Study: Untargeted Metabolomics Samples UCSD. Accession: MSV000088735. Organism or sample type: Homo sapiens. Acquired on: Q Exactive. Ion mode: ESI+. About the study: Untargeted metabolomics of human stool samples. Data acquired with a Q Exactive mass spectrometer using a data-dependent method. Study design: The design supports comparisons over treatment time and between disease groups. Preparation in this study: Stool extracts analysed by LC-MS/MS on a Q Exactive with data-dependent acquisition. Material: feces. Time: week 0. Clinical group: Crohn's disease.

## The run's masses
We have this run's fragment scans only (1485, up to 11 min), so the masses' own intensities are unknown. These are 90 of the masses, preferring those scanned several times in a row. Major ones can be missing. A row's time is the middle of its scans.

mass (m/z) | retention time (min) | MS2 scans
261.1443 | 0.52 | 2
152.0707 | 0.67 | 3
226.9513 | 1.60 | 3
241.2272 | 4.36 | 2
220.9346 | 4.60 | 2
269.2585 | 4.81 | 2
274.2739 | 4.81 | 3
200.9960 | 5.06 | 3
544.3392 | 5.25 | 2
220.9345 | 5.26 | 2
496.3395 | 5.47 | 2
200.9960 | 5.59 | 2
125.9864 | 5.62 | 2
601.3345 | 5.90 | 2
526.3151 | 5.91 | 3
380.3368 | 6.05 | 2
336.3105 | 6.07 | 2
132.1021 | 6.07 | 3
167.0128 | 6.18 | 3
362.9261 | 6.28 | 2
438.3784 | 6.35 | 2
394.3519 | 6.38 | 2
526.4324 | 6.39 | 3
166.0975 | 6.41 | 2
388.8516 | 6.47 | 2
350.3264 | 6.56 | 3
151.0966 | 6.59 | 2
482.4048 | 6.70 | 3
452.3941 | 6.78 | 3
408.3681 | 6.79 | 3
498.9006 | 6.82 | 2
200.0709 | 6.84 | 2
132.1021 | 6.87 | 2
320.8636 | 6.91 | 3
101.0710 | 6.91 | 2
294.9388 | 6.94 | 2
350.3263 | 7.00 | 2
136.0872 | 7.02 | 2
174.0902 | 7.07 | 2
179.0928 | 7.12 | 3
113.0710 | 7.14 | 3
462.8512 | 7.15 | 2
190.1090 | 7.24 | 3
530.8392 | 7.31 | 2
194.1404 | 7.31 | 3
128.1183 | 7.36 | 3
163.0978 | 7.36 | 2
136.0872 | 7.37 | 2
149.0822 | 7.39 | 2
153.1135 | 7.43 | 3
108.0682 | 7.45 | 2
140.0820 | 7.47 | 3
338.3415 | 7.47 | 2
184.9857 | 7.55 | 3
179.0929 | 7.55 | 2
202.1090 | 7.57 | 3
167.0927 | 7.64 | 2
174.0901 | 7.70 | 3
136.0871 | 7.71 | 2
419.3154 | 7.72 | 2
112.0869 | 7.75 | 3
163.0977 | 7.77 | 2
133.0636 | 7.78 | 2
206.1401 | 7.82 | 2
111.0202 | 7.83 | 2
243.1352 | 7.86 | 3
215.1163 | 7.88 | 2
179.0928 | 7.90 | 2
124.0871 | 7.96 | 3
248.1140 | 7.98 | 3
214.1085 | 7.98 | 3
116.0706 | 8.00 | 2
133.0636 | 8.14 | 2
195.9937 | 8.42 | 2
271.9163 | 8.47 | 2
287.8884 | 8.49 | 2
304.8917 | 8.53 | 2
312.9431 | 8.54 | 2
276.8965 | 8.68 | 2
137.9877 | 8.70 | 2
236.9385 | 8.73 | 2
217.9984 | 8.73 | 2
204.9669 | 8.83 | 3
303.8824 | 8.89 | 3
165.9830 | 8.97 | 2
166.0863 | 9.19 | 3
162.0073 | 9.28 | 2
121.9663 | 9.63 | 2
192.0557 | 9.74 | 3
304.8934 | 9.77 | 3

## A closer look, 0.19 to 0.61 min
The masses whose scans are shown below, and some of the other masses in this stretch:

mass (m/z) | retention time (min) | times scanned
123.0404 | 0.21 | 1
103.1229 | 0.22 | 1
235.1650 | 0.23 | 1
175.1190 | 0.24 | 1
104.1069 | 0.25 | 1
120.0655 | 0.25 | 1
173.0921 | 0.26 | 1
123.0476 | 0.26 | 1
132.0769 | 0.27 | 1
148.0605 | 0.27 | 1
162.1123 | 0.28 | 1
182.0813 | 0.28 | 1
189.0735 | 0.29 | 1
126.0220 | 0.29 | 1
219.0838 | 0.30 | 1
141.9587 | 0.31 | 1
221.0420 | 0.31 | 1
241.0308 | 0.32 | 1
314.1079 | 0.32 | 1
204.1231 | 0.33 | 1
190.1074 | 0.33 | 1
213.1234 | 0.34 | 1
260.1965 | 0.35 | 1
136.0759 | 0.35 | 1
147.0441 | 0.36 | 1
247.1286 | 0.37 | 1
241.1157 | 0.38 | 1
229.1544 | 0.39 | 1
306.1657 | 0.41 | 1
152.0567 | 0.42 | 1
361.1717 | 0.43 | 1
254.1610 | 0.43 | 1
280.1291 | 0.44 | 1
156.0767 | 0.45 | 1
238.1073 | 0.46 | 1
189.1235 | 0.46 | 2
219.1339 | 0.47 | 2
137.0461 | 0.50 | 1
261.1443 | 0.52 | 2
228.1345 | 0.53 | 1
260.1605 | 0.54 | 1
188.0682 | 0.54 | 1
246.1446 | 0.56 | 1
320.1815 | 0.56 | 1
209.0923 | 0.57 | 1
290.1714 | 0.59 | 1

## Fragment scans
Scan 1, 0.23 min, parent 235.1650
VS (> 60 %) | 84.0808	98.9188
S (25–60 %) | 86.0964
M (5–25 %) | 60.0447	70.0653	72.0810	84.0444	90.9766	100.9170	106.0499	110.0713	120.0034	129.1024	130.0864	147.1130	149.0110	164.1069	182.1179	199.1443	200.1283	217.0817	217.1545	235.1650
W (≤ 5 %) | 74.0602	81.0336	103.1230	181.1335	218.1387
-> Ion C10H23N2O4+, likely [M+H]+ of C10H22N2O4; structure open. (p = 0.75).
Possible structures for C10H22N2O4 [M+H]+ (probability): 1-(5-aminopentylamino)-3,4,5-trihydroxypentan-2-one, NCCCCCNCC(=O)C(O)C(O)CO (0.16) | NCCCCCNC(=O)CC(O)C(O)CO (in silico) (0.06) | something else (0.78)
Assigned peaks: m/z 235.1650 C10H23N2O4+ (precursor) | m/z 218.1387 C10H20NO4+ loss of NH3 | m/z 217.1545 C10H21N2O3+ loss of H2O | m/z 200.1283 C10H18NO3+ loss of H2O + NH3 | m/z 199.1443 C10H19N2O2+ loss of 2 H2O | m/z 182.1179 C10H16NO2+ loss of 2 H2O + NH3 | m/z 181.1335 C10H17N2O+ loss of 3 H2O | m/z 164.1069 C10H14NO+ | m/z 147.1130 C6H15N2O2+ loss of C4H8O2 | m/z 130.0864 C6H12NO2+ loss of C4H11NO2 | m/z 129.1024 C6H13N2O+ loss of C4H10O3 | m/z 106.0499 C3H8NO3+ loss of C7H15NO | m/z 103.1230 C5H15N2+ loss of C5H8O4 | m/z 86.0964 C5H12N+ loss of C5H11NO4 | m/z 84.0808 C5H10N+ loss of C5H13NO4 | m/z 84.0444 C4H6NO+ | m/z 81.0336 C5H5O+ | m/z 74.0602 C3H8NO+ loss of C7H15NO3 | m/z 72.0810 C4H10N+ loss of C6H13NO4 | m/z 70.0653 C4H8N+ loss of C6H15NO4 | m/z 60.0447 C2H6NO+ loss of C8H17NO3

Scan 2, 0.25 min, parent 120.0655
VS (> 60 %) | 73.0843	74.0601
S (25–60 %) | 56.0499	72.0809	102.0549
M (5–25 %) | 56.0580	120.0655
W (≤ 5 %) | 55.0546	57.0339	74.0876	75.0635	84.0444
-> [M+H]+ of C4H9NO3; best candidate, uncertain: threonine, CC(O)C(N)C(=O)O. (p = 0.65).
Possible structures for C4H9NO3 [M+H]+ (probability): threonine, CC(O)C(N)C(=O)O (0.65) | something else (0.35)
Assigned peaks: m/z 120.0655 C4H10NO3+ (precursor) | m/z 102.0549 C4H8NO2+ loss of H2O | m/z 84.0444 C4H6NO+ loss of 2 H2O | m/z 74.0601 C3H8NO+ loss of CH2O2 | m/z 56.0499 C3H6N+ loss of CH2O2 + H2O

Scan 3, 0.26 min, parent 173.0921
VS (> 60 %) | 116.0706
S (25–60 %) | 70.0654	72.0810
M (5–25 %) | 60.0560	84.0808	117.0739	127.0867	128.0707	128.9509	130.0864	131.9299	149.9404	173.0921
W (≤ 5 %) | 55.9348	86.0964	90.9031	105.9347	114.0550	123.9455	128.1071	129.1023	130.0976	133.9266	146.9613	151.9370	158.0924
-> [M+H]+ of C7H12N2O3; probably Glycyl-L-proline, NCC(=O)N1CCCC1C(=O)O or a near isomer. (p = 0.81). Class: Carboxylic acids and derivatives.
Assigned peaks: m/z 173.0921 C7H13N2O3+ (precursor) | m/z 130.0864 C6H12NO2+ loss of HNCO | m/z 128.0707 C6H10NO2+ loss of CH3NO | m/z 127.0867 C6H11N2O+ loss of CH2O2 | m/z 116.0706 C5H10NO2+ loss of C2H3NO | m/z 84.0808 C5H10N+ loss of C2H3NO3 | m/z 72.0810 C4H10N+ loss of C3H3NO3 | m/z 70.0654 C4H8N+ loss of C3H5NO3

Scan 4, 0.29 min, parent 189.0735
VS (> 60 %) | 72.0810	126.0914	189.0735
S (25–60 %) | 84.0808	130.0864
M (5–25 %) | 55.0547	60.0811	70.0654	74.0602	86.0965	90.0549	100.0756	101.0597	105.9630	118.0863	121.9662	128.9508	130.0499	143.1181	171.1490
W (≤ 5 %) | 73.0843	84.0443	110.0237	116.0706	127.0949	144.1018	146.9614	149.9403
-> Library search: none. Formula: undetermined. By mass alone: 130.0499 C5H8NO3+, 84.0808 C5H10N+, 70.0654 C4H8N+.

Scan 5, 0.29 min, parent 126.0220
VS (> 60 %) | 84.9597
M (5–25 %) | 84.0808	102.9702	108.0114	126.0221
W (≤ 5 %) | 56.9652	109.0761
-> Composition C2H8NO3S+; not identified further. Some main peaks are unassigned, so the spectrum may be mixed.

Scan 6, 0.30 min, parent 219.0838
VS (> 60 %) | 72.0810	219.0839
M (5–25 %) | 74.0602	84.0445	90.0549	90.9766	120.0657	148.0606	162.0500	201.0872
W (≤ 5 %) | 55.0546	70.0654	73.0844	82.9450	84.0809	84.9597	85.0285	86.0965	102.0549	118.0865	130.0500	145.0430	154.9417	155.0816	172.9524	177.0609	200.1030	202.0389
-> Ion formula probably C7H16NaO6+. Another ion of the same compound would help confirm this.

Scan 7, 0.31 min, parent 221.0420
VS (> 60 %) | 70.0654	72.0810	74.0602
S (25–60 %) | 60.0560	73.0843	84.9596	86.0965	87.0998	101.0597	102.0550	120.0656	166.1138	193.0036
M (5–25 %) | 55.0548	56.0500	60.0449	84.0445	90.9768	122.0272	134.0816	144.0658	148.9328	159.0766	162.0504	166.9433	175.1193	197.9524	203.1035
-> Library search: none. Formula: undetermined. By mass alone: 144.0658 C6H10NO3+, 102.0550 C4H8NO2+, 101.0597 C5H9O2+, 84.0445 C4H6NO+, 74.0602 C3H8NO+, 72.0810 C4H10N+, 70.0654 C4H8N+, 60.0449 C2H6NO+.

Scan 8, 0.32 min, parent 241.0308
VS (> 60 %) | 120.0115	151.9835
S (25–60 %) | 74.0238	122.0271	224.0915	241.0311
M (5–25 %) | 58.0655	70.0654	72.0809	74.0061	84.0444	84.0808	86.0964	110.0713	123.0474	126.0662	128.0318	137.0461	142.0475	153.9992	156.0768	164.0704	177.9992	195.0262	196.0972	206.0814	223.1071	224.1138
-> [M+H]+ of C6H12N2O4S2, probably Cystine, NC(CSSCC(N)C(=O)O)C(=O)O. (p = 0.82). Class: Carboxylic acids and derivatives.
Possible structures for C6H12N2O4S2 [M+H]+ (probability): Cystine, NC(CSSCC(N)C(=O)O)C(=O)O (0.82) | something else (0.18)
Assigned peaks: m/z 241.0311 C6H13N2O4S2+ (precursor) | m/z 195.0262 C5H11N2O2S2+ loss of CH2O2 | m/z 177.9992 C5H8NO2S2+ loss of CH5NO2 | m/z 153.9992 C3H8NO2S2+ loss of C3H5NO2 | m/z 151.9835 C3H6NO2S2+ loss of C3H7NO2 | m/z 137.0461 C5H13S2+ loss of CN2O4 | m/z 123.0474 C4H11O2S+ loss of C2H2N2O2S | m/z 122.0271 C3H8NO2S+ loss of C3H5NO2S | m/z 120.0115 C3H6NO2S+ loss of C3H7NO2S | m/z 86.0964 C5H12N+ loss of CHNO4S2 | m/z 84.0808 C5H10N+ loss of CH3NO4S2 | m/z 84.0444 C4H6NO+ loss of C2H7NO3S2 | m/z 74.0238 C2H4NO2+ loss of C4H9NO2S2 | m/z 74.0061 C2H4NS+ loss of C4H9NO4S | m/z 72.0809 C4H10N+ loss of C2H3NO4S2 | m/z 70.0654 C4H8N+ loss of C2H5NO4S2 | m/z 58.0655 C3H8N+ loss of C3H5NO4S2

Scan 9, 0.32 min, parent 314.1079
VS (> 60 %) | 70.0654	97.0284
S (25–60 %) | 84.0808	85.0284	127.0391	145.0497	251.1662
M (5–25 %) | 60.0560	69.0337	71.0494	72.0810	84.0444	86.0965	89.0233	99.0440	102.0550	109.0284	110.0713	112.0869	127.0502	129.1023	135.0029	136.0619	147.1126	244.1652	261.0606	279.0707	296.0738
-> Ion formula probably C10H20NO10+. (p = 0.56).
Assigned peaks: m/z 279.0707 C10H15O9+ loss of H2O + NH3 | m/z 261.0606 C10H13O8+ loss of 2 H2O + NH3 | m/z 145.0497 C6H9O4+ loss of C4H11NO6 | m/z 127.0391 C6H7O3+ | m/z 109.0284 C6H5O2+ | m/z 99.0440 C5H7O2+ | m/z 97.0284 C5H5O2+ | m/z 89.0233 C3H5O3+ | m/z 85.0284 C4H5O2+ | m/z 71.0494 C4H7O+ | m/z 69.0337 C4H5O+

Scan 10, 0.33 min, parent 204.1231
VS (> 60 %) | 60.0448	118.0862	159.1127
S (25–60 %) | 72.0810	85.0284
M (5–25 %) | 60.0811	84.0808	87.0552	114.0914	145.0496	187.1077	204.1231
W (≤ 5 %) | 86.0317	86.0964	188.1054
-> Composition C9H18NO4+; not identified further. (p = 0.99).
Assigned peaks: m/z 204.1231 C9H18NO4+ (precursor) | m/z 145.0496 C6H9O4+ loss of C3H9N | m/z 118.0862 C5H12NO2+ loss of C4H6O2 | m/z 114.0914 C6H12NO+ loss of C3H6O3 | m/z 85.0284 C4H5O2+ loss of C5H13NO2 | m/z 84.0808 C5H10N+ loss of C4H8O4 | m/z 72.0810 C4H10N+ loss of C5H8O4 | m/z 60.0811 C3H10N+ loss of C6H8O4 | m/z 60.0448 C2H6NO+ loss of C7H12O3

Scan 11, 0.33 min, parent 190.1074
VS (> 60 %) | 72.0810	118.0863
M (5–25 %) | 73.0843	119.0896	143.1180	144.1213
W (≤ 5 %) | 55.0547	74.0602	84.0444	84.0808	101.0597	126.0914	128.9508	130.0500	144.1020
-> Composition C8H16NO4+; not identified further. (p = 1.00). Class: Carboxylic acids and derivatives.
Assigned peaks: m/z 130.0500 C5H8NO3+ loss of C3H8O | m/z 118.0863 C5H12NO2+ loss of C3H4O2 | m/z 72.0810 C4H10N+ loss of C4H6O4

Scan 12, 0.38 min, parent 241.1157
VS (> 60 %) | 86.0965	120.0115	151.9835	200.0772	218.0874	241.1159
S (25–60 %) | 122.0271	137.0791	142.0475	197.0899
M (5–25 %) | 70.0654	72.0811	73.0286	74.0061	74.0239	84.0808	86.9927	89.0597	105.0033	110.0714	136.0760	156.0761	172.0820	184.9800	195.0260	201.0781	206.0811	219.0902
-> Composition C9H18N2NaO4+; not identified further. A better scan would help confirm this.

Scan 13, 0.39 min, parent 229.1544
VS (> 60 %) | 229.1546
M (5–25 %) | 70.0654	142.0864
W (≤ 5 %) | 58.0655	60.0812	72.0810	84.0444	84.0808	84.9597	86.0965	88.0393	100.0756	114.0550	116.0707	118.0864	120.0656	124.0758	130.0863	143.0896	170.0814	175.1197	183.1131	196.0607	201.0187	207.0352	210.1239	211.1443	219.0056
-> Composition C11H21N2O3+; not identified further. (p = 1.00). Class: Carboxylic acids and derivatives.
Assigned peaks: m/z 229.1546 C11H21N2O3+ (precursor) | m/z 211.1443 C11H19N2O2+ loss of H2O | m/z 183.1131 C9H15N2O2+ loss of C2H6O | m/z 170.0814 C8H12NO3+ loss of C3H9N | m/z 142.0864 C7H12NO2+ loss of C4H9NO | m/z 130.0863 C6H12NO2+ loss of C5H9NO | m/z 124.0758 C7H10NO+ loss of C4H11NO2 | m/z 120.0656 C4H10NO3+ loss of C7H11N | m/z 118.0864 C5H12NO2+ loss of C6H9NO | m/z 116.0707 C5H10NO2+ loss of C6H11NO | m/z 114.0550 C5H8NO2+ loss of C6H13NO | m/z 100.0756 C5H10NO+ loss of C6H11NO2 | m/z 88.0393 C3H6NO2+ loss of C8H15NO | m/z 86.0965 C5H12N+ loss of C6H9NO3 | m/z 84.0808 C5H10N+ loss of C6H11NO3 | m/z 84.0444 C4H6NO+ loss of C7H15NO2 | m/z 72.0810 C4H10N+ loss of C7H11NO3 | m/z 70.0654 C4H8N+ loss of C7H13NO3 | m/z 60.0812 C3H10N+ loss of C8H11NO3 | m/z 58.0655 C3H8N+ loss of C8H13NO3

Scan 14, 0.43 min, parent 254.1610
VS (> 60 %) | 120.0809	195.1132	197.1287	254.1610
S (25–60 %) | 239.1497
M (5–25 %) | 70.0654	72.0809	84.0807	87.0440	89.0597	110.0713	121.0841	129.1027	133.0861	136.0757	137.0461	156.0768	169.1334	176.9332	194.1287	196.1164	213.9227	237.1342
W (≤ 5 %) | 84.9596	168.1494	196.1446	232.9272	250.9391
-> Ion formula probably C11H20N5O2+. (p = 0.52).
Assigned peaks: m/z 254.1610 C11H20N5O2+ (precursor) | m/z 237.1342 C11H17N4O2+ loss of NH3 | m/z 197.1287 C10H17N2O2+ loss of CH3N3 | m/z 196.1446 C10H18N3O+ loss of CH2N2O | m/z 195.1132 C10H15N2O2+ loss of CH5N3 | m/z 194.1287 C10H16N3O+ loss of CH4N2O | m/z 169.1334 C9H17N2O+ loss of C2H3N3O | m/z 168.1494 C9H18N3+ loss of C2H2N2O2 | m/z 156.0768 C6H10N3O2+ loss of C5H10N2 | m/z 137.0461 C5H5N4O+ loss of C6H15NO | m/z 136.0757 C8H10NO+ loss of C3H10N4O | m/z 129.1027 C6H13N2O+ loss of C5H7N3O | m/z 120.0809 C8H10N+ loss of C3H10N4O2 | m/z 110.0713 C5H8N3+ loss of C6H12N2O2 | m/z 87.0440 C4H7O2+ loss of C7H13N5 | m/z 84.0807 C5H10N+ loss of C6H10N4O2 | m/z 72.0809 C4H10N+ loss of C7H10N4O2 | m/z 70.0654 C4H8N+ loss of C7H12N4O2

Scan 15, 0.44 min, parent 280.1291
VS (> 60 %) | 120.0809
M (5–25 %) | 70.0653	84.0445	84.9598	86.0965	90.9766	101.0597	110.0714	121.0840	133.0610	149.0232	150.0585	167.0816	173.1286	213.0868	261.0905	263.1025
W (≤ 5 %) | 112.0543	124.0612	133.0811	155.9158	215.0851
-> Ion formula probably C13H18N3O4+. (p = 0.85). Class: Carboxylic acids and derivatives.
Assigned peaks: m/z 263.1025 C13H15N2O4+ loss of NH3 | m/z 213.0868 C9H13N2O4+ loss of C4H5N | m/z 167.0816 C8H11N2O2+ loss of C5H7NO2 | m/z 149.0232 C8H5O3+ loss of C5H13N3O | m/z 133.0610 C4H9N2O3+ loss of C9H9NO | m/z 124.0612 C3H10NO4+ loss of C10H8N2 | m/z 120.0809 C8H10N+ loss of C5H8N2O4 | m/z 110.0714 C5H8N3+ loss of C8H10O4 | m/z 101.0597 C5H9O2+ loss of C8H9N3O2 | m/z 86.0965 C5H12N+ loss of C8H6N2O4 | m/z 84.0445 C4H6NO+ loss of C9H12N2O3 | m/z 70.0653 C4H8N+

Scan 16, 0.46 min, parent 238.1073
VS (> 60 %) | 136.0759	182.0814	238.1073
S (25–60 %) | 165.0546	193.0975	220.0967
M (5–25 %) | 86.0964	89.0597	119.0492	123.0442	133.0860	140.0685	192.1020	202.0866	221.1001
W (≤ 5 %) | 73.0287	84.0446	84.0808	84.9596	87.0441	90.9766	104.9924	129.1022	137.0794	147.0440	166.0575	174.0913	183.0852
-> C12H15NO4, [M+H]+: CCC(=O)NC(Cc1ccc(O)cc1)C(=O)O or an isomer (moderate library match).
Assigned peaks: m/z 238.1073 C12H16NO4+ (precursor) | m/z 220.0967 C12H14NO3+ loss of H2O | m/z 192.1020 C11H14NO2+ loss of CH2O2 | m/z 182.0814 C9H12NO3+ loss of C3H4O | m/z 165.0546 C9H9O3+ loss of C3H7NO | m/z 147.0440 C9H7O2+ loss of C3H9NO2 | m/z 136.0759 C8H10NO+ loss of C4H6O3 | m/z 133.0860 C6H13O3+ loss of C6H3NO | m/z 123.0442 C7H7O2+ loss of C5H9NO2 | m/z 119.0492 C8H7O+ loss of C4H9NO3 | m/z 89.0597 C4H9O2+ loss of C8H7NO2 | m/z 87.0441 C4H7O2+ loss of C8H9NO2 | m/z 86.0964 C5H12N+ loss of C7H4O4

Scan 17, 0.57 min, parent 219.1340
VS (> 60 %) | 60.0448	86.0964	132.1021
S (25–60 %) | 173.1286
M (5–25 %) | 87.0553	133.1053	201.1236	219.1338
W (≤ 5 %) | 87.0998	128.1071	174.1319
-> Putatively Serylleucine (C9H18N2O4, [M+H]+): C(=O)(O)C(CC(C)C)NC(=O)C(N)CO Regioisomers cannot be ruled out by MS2. Belongs to Organic acids and derivatives / Carboxylic acids and derivatives.
Assigned peaks: m/z 219.1338 C9H19N2O4+ (precursor) | m/z 201.1236 C9H17N2O3+ loss of H2O | m/z 173.1286 C8H17N2O2+ loss of CH2O2 | m/z 132.1021 C6H14NO2+ loss of C3H5NO2 | m/z 128.1071 C7H14NO+ loss of C2H5NO3 | m/z 87.0553 C3H7N2O+ loss of C6H12O3 | m/z 86.0964 C5H12N+ loss of C4H7NO4 | m/z 60.0448 C2H6NO+ loss of C7H13NO3

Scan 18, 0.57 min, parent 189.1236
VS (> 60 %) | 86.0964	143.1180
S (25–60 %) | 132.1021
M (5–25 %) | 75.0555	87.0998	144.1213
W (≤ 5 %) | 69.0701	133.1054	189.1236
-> Ion C8H17N2O3+, likely [M+H]+ of C8H16N2O3; structure open. (p = 0.97). Class: Carboxylic acids and derivatives.
Possible structures for C8H16N2O3 [M+H]+ (probability): Gly-Ile, CCC(C)C(NC(=O)CN)C(=O)O (0.15) | Gly-Leu, CC(C)CC(NC(=O)CN)C(=O)O (0.12) | something else (0.73)
Assigned peaks: m/z 189.1236 C8H17N2O3+ (precursor) | m/z 143.1180 C7H15N2O+ loss of CH2O2 | m/z 132.1021 C6H14NO2+ loss of C2H3NO | m/z 86.0964 C5H12N+ loss of C3H5NO3 | m/z 75.0555 C2H7N2O+ loss of C6H10O2

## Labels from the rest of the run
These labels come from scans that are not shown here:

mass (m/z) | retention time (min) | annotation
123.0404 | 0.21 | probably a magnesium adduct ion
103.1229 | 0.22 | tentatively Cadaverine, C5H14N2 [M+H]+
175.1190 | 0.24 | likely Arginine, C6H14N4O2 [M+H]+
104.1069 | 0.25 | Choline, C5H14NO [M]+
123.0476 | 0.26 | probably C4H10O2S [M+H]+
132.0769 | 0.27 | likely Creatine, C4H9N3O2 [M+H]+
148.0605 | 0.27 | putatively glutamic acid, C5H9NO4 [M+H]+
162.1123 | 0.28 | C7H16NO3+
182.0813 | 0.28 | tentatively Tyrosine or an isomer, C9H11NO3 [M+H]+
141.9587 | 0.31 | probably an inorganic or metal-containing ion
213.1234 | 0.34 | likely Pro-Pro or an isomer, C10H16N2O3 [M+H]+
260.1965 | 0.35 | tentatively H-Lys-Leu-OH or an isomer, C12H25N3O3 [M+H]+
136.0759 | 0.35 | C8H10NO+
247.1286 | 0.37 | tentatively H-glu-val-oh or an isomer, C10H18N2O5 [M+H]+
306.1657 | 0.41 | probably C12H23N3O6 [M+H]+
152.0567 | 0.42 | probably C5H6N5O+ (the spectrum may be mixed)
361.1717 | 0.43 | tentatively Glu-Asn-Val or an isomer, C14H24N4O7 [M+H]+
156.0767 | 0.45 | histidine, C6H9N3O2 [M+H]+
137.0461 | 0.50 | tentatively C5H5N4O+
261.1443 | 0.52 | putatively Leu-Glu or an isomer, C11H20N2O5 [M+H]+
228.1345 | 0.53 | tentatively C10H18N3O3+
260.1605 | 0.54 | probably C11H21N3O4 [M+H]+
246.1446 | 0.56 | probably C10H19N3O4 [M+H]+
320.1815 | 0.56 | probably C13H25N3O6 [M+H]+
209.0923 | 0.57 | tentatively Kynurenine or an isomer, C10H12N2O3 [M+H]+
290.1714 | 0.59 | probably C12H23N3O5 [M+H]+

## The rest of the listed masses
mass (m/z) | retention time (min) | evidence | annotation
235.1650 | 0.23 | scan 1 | probably C10H22N2O4 [M+H]+
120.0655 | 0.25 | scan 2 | tentatively threonine, C4H9NO3 [M+H]+
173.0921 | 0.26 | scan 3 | likely Glycyl-L-proline or an isomer, C7H12N2O3 [M+H]+
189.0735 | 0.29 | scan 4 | unknown
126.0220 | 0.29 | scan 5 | probably C2H8NO3S+ (the spectrum may be mixed)
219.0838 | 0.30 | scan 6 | tentatively C7H16NaO6+
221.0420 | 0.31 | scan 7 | unknown
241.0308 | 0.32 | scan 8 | likely Cystine, C6H12N2O4S2 [M+H]+
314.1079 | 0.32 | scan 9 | tentatively C10H20NO10+
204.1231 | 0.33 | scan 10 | C9H18NO4+
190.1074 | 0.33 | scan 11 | C8H16NO4+
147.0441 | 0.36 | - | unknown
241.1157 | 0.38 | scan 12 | probably C9H18N2NaO4+
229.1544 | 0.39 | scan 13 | C11H21N2O3+
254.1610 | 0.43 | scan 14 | tentatively C11H20N5O2+
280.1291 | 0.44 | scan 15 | tentatively C13H18N3O4+
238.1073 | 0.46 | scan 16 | tentatively CCC(=O)NC(Cc1ccc(O)cc1)C(=O)O or an isomer, C12H15NO4 [M+H]+
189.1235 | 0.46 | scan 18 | probably C8H16N2O3 [M+H]+
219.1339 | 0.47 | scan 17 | putatively Serylleucine or an isomer, C9H18N2O4 [M+H]+
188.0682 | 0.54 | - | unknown